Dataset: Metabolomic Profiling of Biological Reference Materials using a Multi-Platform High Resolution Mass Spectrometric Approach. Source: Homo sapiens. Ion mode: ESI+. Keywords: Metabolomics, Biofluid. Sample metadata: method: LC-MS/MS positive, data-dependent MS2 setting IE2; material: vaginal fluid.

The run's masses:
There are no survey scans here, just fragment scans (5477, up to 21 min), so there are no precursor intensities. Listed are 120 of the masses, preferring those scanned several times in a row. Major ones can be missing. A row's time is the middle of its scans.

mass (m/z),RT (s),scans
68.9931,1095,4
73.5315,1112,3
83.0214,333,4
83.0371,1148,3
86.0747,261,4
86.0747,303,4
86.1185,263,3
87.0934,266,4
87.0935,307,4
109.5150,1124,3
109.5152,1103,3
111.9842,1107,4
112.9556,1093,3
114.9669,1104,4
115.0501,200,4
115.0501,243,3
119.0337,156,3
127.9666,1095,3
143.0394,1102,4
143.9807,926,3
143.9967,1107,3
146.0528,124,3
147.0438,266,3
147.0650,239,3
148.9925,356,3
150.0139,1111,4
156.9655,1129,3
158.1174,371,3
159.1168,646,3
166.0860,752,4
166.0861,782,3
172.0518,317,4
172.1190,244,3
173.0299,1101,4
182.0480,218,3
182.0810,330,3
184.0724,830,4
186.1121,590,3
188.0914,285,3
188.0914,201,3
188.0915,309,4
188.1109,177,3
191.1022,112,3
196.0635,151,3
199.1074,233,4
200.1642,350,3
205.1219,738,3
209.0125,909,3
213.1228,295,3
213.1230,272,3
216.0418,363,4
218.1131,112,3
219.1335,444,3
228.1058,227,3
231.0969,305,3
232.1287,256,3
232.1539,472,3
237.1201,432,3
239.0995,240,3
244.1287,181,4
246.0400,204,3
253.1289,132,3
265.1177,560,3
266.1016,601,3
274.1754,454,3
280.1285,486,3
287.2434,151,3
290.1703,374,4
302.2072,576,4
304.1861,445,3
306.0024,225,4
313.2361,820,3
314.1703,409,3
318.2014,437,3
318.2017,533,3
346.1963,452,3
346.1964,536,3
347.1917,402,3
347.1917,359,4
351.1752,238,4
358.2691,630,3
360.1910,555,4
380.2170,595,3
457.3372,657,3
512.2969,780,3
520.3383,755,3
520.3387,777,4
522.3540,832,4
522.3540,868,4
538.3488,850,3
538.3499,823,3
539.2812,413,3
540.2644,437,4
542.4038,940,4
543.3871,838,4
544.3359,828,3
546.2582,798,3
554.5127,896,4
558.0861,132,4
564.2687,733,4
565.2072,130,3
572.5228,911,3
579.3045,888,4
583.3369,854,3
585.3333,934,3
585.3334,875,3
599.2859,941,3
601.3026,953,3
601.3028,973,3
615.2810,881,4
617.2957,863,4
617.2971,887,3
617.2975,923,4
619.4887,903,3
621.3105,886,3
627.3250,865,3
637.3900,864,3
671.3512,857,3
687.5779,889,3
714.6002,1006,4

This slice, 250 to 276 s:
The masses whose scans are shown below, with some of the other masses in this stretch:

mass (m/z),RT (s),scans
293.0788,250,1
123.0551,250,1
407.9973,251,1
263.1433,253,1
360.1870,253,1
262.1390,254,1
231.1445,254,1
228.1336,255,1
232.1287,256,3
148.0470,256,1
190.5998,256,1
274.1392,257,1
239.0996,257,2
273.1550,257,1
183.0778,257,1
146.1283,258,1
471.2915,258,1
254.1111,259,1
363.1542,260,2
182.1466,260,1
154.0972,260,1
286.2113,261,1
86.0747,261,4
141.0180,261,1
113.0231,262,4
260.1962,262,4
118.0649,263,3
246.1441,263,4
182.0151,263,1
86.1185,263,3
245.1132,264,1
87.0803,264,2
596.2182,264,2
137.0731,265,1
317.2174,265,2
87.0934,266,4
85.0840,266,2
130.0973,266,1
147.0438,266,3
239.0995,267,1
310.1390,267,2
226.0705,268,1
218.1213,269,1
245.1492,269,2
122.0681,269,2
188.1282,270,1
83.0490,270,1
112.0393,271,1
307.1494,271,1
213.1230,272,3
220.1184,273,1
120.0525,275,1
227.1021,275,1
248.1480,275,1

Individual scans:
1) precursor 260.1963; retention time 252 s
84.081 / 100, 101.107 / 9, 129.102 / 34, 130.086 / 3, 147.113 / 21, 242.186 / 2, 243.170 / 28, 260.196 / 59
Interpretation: Neutral formula C12H25N3O3 ([M+H]+); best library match H-Lys-Leu-OH, SMILES OC(=O)C(CC(C)C)NC(=O)C(N)CCCCN. The spectrum does not separate it from Lysyl-Isoleucine (CCC(C)C(NC(=O)C(N)CCCCN)C(=O)O). Class: Organic acids and derivatives / Carboxylic acids and derivatives.
Peak assignments:
84.081 C5H10N+
101.107 C5H13N2+
129.102 C6H13N2O+
130.086 C6H12NO2+
147.113 C6H15N2O2+
242.186 C12H24N3O2+ loss of H2O
243.170 C12H23N2O3+ loss of NH3
260.196 precursor

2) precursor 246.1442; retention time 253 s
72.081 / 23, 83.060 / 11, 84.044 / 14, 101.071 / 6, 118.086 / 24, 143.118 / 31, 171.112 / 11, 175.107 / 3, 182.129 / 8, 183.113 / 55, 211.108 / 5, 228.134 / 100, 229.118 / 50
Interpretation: Likely formula C10H19N3O4 ([M+H]+, ion C10H20N3O4+). Likely class: Carboxylic acids and derivatives.
Ranked candidates for C10H19N3O4 [M+H]+:
Glutaminyl-Valine, CC(C)C(NC(=O)C(N)CCC(N)=O)C(=O)O, p=0.45
other, p=0.55
Peak assignments:
72.081 C4H10N+
83.060 C4H7N2+
84.044 C4H6NO+
101.071 C4H9N2O+
118.086 C5H12NO2+
143.118 C7H15N2O+
171.112 C8H15N2O2+ loss of C2H5NO2
182.129 C9H16N3O+ loss of CH2O2 + H2O
183.113 C9H15N2O2+ loss of CH5NO2
211.108 C10H15N2O3+ loss of H2O + NH3
228.134 C10H18N3O3+ loss of H2O
229.118 C10H17N2O4+ loss of NH3

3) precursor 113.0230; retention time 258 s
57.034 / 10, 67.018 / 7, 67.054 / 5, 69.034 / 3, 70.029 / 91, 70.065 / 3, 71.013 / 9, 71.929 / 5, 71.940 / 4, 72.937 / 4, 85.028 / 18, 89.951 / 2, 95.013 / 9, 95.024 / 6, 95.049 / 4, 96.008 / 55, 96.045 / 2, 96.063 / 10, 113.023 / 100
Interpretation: The ion is C5H5O3+. This scan alone may not settle the call.

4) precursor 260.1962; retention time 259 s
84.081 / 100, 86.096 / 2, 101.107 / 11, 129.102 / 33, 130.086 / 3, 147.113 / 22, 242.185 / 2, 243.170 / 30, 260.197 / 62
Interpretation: [M+H]+, C12H25N3O3, CC(C)CC(NC(=O)C(N)CCCCN)C(=O)O, H-Lys-Leu-OH [level 2] Could also be Lysyl-Isoleucine (CCC(C)C(NC(=O)C(N)CCCCN)C(=O)O). Belongs to Organic acids and derivatives > Carboxylic acids and derivatives.
Peak assignments:
84.081 C5H10N+
86.096 C5H12N+
101.107 C5H13N2+
129.102 C6H13N2O+
130.086 C6H12NO2+
147.113 C6H15N2O2+
242.185 C12H24N3O2+ loss of H2O
243.170 C12H23N2O3+ loss of NH3
260.197 precursor

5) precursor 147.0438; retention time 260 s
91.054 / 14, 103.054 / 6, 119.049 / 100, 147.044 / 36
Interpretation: The ion is C9H7O2+.
Peak assignments:
91.054 C7H7+ loss of C2O2
103.054 C8H7+ loss of CO2
119.049 C8H7O+ loss of CO
147.044 precursor

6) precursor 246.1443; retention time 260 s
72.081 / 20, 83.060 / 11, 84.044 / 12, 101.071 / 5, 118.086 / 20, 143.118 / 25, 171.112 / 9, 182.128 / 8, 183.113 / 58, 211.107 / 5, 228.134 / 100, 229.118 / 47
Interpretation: Likely formula C10H19N3O4 ([M+H]+, ion C10H20N3O4+). Likely class: Carboxylic acids and derivatives.
Ranked candidates for C10H19N3O4 [M+H]+:
Glutaminyl-Valine, CC(C)C(NC(=O)C(N)CCC(N)=O)C(=O)O, p=0.45
other, p=0.55
Peak assignments:
72.081 C4H10N+
83.060 C4H7N2+
84.044 C4H6NO+
101.071 C4H9N2O+
118.086 C5H12NO2+
143.118 C7H15N2O+
171.112 C8H15N2O2+ loss of C2H5NO2
182.128 C9H16N3O+ loss of CH2O2 + H2O
183.113 C9H15N2O2+ loss of CH5NO2
211.107 C10H15N2O3+ loss of H2O + NH3
228.134 C10H18N3O3+ loss of H2O
229.118 C10H17N2O4+ loss of NH3

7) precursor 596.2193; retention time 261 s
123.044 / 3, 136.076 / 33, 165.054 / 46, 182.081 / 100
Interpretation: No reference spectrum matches. Ranked ion formulas (unconfirmed): C24H38NO16+, score 0.38. Low-mass fragments fit 136.076 C8H10NO+.

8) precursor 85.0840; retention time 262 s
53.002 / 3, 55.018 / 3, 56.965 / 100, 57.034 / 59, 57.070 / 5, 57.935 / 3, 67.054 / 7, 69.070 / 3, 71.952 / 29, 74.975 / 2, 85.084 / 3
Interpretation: The ion is C5H10N+. The selected precursor is its M+1 isotope peak.

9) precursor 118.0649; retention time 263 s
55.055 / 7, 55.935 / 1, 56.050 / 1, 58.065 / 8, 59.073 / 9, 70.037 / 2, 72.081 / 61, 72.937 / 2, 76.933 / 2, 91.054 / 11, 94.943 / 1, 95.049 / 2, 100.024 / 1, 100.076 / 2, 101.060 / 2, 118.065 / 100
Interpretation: The ion is C8H8N+.

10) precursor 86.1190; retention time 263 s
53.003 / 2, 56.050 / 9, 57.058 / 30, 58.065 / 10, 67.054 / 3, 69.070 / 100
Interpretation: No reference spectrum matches. No confident formula.

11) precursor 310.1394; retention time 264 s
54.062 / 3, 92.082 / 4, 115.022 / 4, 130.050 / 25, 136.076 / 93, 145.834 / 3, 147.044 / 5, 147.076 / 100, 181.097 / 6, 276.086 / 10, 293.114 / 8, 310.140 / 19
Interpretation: [M+H]+ of C14H19N3O5; probably tyrosylglutamine, NC(=O)CCC(NC(=O)C(N)Cc1ccc(O)cc1)C(=O)O or a near isomer. Likely class: Carboxylic acids and derivatives.
Peak assignments:
130.050 C5H8NO3+
136.076 C8H10NO+
147.044 C9H7O2+
147.076 C5H11N2O3+
181.097 C9H13N2O2+
293.114 C14H17N2O5+ loss of NH3
310.140 precursor

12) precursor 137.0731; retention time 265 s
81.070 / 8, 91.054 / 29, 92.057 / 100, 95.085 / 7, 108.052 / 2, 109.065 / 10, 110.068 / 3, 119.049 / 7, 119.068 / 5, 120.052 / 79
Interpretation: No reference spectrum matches. No confident formula.

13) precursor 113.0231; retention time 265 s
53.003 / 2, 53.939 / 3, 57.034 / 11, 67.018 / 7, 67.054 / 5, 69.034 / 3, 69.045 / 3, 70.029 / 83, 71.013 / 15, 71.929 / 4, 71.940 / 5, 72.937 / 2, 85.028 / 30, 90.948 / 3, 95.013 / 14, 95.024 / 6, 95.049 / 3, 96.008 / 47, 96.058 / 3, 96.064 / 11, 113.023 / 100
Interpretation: The ion is C5H5O3+. This scan alone may not settle the call.

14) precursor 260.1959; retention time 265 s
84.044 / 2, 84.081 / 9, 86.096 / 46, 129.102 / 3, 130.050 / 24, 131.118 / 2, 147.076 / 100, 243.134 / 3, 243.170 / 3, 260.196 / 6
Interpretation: Likely formula C12H25N3O3 ([M+H]+, ion C12H26N3O3+). Likely class: Carboxylic acids and derivatives.
Ranked candidates for C12H25N3O3 [M+H]+:
Lysyl-Isoleucine, CCC(C)C(NC(=O)C(N)CCCCN)C(=O)O, p=0.09
isoleucyl-lysine, CCC(C)C(N)C(=O)NC(CCCCN)C(=O)O, p=0.05
H-Lys-Leu-OH, CC(C)CC(NC(=O)C(N)CCCCN)C(=O)O, p=0.05
6-amino-2-(2-aminohexanoylamino)hexanoic acid, CCCCC(N)C(=O)NC(CCCCN)C(=O)O, p=0.03
other, p=0.78
Peak assignments:
84.081 C5H10N+
86.096 C5H12N+
130.050 C5H8NO3+
147.076 C5H11N2O3+
260.196 precursor

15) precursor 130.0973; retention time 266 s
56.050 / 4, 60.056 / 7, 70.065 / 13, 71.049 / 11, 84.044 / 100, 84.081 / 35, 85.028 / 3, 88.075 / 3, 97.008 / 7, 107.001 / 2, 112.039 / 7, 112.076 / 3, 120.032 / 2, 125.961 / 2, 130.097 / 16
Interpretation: The ion is C5H12N3O+.
Ranked candidates for C5H11N3O [M+H]+:
4-guanidinobutanal, N=C(N)NCCCC=O, p=0.24
2-hydroxypyrrolidine-1-carboximidamide, N=C(N)N1CCCC1O, p=0.04
other, p=0.72
Peak assignments:
70.065 C4H8N+ loss of CH4N2O
71.049 C4H7O+ loss of CH5N3
84.044 C4H6NO+ loss of CH6N2
130.097 precursor

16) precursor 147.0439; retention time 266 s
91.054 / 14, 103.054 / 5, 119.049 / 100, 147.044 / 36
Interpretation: The ion is C9H7O2+.
Peak assignments:
91.054 C7H7+ loss of C2O2
103.054 C8H7+ loss of CO2
119.049 C8H7O+ loss of CO
147.044 precursor

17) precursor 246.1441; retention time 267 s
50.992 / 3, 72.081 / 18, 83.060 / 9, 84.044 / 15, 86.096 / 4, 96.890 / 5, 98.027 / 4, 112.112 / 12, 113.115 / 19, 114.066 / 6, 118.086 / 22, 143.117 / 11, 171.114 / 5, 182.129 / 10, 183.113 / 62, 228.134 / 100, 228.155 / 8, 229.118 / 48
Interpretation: Likely formula C10H19N3O4 ([M+H]+, ion C10H20N3O4+). Likely class: Carboxylic acids and derivatives.
Ranked candidates for C10H19N3O4 [M+H]+:
Glutaminyl-Valine, CC(C)C(NC(=O)C(N)CCC(N)=O)C(=O)O, p=0.45
other, p=0.55
Peak assignments:
72.081 C4H10N+
83.060 C4H7N2+
84.044 C4H6NO+
86.096 C5H12N+
112.112 C7H14N+
114.066 C4H8N3O+
118.086 C5H12NO2+
143.117 C7H15N2O+
182.129 C9H16N3O+ loss of CH2O2 + H2O
183.113 C9H15N2O2+ loss of CH5NO2
228.134 C10H18N3O3+ loss of H2O
229.118 C10H17N2O4+ loss of NH3

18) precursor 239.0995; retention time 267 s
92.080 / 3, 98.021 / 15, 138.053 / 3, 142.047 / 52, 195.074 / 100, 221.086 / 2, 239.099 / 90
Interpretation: Likely formula C9H16N2O4 ([M+Na]+, ion C9H16N2NaO4+). Likely class: Carboxylic acids and derivatives.
Ranked candidates for C9H16N2O4 [M+Na]+:
H-thr-pro-oh, CC(O)C(N)C(=O)N1CCCC1C(=O)O, p=0.45
prolylthreonine, CC(O)C(NC(=O)C1CCCN1)C(=O)O, p=0.07
other, p=0.48
Peak assignments:
98.021 C2H5NNaO2+
142.047 C4H9NNaO3+ loss of C5H7NO
195.074 C7H12N2NaO3+ loss of C2H4O
239.099 precursor

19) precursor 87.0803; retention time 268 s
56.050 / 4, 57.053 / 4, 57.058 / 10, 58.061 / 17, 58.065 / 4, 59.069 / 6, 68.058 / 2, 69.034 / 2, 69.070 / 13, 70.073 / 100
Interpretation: Likely formula C5H10O ([M+H]+, ion C5H11O+).

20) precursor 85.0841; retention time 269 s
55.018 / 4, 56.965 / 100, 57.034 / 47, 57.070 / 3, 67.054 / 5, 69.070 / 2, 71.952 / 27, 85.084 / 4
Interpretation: The ion is C5H10N+. The selected precursor is its M+1 isotope peak.

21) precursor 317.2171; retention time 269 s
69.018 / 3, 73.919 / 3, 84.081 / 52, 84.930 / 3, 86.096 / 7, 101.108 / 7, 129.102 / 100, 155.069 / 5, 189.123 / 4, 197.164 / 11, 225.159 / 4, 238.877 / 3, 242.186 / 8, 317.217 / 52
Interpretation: Likely formula C14H28N4O4 ([M+H]+, ion C14H29N4O4+).
Peak assignments:
84.081 C5H10N+
86.096 C5H12N+
101.108 C5H13N2+
129.102 C6H13N2O+
155.069 C8H11O3+
189.123 C8H17N2O3+
197.164 C11H21N2O+
225.159 C12H21N2O2+ loss of C2H8N2O2
242.186 C12H24N3O2+ loss of C2H5NO2
317.217 precursor

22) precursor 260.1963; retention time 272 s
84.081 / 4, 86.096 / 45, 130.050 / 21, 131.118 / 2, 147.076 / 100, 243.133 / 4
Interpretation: Likely formula C12H25N3O3 ([M+H]+, ion C12H26N3O3+). Likely class: Carboxylic acids and derivatives.
Peak assignments:
86.096 C5H12N+
130.050 C5H8NO3+
147.076 C5H11N2O3+

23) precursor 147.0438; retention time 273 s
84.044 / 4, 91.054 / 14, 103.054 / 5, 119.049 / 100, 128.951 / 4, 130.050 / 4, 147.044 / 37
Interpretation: The ion is C9H7O2+.
Peak assignments:
91.054 C7H7+ loss of C2O2
103.054 C8H7+ loss of CO2
119.049 C8H7O+ loss of CO
147.044 precursor

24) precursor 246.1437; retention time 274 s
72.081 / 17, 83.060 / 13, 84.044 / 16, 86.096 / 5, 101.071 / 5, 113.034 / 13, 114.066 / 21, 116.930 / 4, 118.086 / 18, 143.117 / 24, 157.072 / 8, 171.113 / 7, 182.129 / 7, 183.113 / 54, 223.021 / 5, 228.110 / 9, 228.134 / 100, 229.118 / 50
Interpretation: Likely formula C10H19N3O4 ([M+H]+, ion C10H20N3O4+). Likely class: Carboxylic acids and derivatives.
Ranked candidates for C10H19N3O4 [M+H]+:
Glutaminyl-Valine, CC(C)C(NC(=O)C(N)CCC(N)=O)C(=O)O, p=0.45
other, p=0.55
Peak assignments:
72.081 C4H10N+
83.060 C4H7N2+
84.044 C4H6NO+
86.096 C5H12N+
101.071 C4H9N2O+
113.034 C4H5N2O2+
114.066 C4H8N3O+
118.086 C5H12NO2+
143.117 C7H15N2O+
171.113 C8H15N2O2+ loss of C2H5NO2
182.129 C9H16N3O+ loss of CH2O2 + H2O
183.113 C9H15N2O2+ loss of CH5NO2
228.134 C10H18N3O3+ loss of H2O
229.118 C10H17N2O4+ loss of NH3

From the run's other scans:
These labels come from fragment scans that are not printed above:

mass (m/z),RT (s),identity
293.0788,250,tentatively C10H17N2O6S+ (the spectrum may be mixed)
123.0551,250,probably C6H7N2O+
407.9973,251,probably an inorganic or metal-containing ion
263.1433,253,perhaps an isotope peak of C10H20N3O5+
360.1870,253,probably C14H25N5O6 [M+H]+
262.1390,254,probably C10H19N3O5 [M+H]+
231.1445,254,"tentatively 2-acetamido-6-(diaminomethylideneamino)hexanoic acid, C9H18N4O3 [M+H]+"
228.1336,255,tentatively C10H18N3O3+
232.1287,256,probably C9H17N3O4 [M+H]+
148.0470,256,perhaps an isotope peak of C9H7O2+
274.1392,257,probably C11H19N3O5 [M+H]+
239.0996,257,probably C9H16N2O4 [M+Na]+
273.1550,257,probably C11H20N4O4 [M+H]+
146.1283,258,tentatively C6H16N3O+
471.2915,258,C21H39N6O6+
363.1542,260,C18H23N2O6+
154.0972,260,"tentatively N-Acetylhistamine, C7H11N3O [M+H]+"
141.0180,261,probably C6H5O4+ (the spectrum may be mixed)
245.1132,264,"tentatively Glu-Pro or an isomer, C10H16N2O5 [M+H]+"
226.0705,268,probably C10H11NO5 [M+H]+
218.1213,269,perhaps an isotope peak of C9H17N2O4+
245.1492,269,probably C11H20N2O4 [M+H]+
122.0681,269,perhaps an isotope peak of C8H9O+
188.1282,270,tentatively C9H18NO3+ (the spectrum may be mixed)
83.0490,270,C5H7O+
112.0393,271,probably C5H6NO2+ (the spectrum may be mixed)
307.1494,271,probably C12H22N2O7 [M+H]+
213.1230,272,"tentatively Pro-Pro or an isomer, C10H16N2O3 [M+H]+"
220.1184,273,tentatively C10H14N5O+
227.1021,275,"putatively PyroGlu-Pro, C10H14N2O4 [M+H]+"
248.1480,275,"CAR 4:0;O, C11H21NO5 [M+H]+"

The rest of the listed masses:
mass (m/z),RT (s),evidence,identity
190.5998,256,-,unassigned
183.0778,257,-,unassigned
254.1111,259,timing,probably [M+Na]+ of the molecule that gives 232.1287 (C9H17N3O4)
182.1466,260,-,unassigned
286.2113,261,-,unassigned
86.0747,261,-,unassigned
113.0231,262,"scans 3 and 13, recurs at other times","probably C5H5O3+ (perhaps background, or a peak's tail)"
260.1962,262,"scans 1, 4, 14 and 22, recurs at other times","putatively H-Lys-Leu-OH or an isomer, C12H25N3O3 [M+H]+ (perhaps background, or a peak's tail)"
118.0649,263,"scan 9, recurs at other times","probably C8H8N+ (perhaps background, or a peak's tail)"
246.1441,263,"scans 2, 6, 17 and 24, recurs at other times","probably C10H19N3O4 [M+H]+ (perhaps background, or a peak's tail)"
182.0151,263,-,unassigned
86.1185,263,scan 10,unassigned
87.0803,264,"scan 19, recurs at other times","probably C5H10O [M+H]+ (perhaps background, or a peak's tail)"
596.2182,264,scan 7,unassigned
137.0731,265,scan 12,unassigned
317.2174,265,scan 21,probably C14H28N4O4 [M+H]+
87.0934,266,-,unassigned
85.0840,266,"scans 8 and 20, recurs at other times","perhaps an isotope peak of C5H10N+ (perhaps background, or a peak's tail)"
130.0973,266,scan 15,C5H12N3O+
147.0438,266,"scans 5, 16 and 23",C9H7O2+
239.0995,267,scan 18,probably C9H16N2O4 [M+Na]+
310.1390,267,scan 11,"likely tyrosylglutamine or an isomer, C14H19N3O5 [M+H]+"
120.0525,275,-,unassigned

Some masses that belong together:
- At 256 s, 2 masses probably come from one molecule, C9H17N3O4: 232.1287 [M+H]+ and 254.1111 [M+Na]+.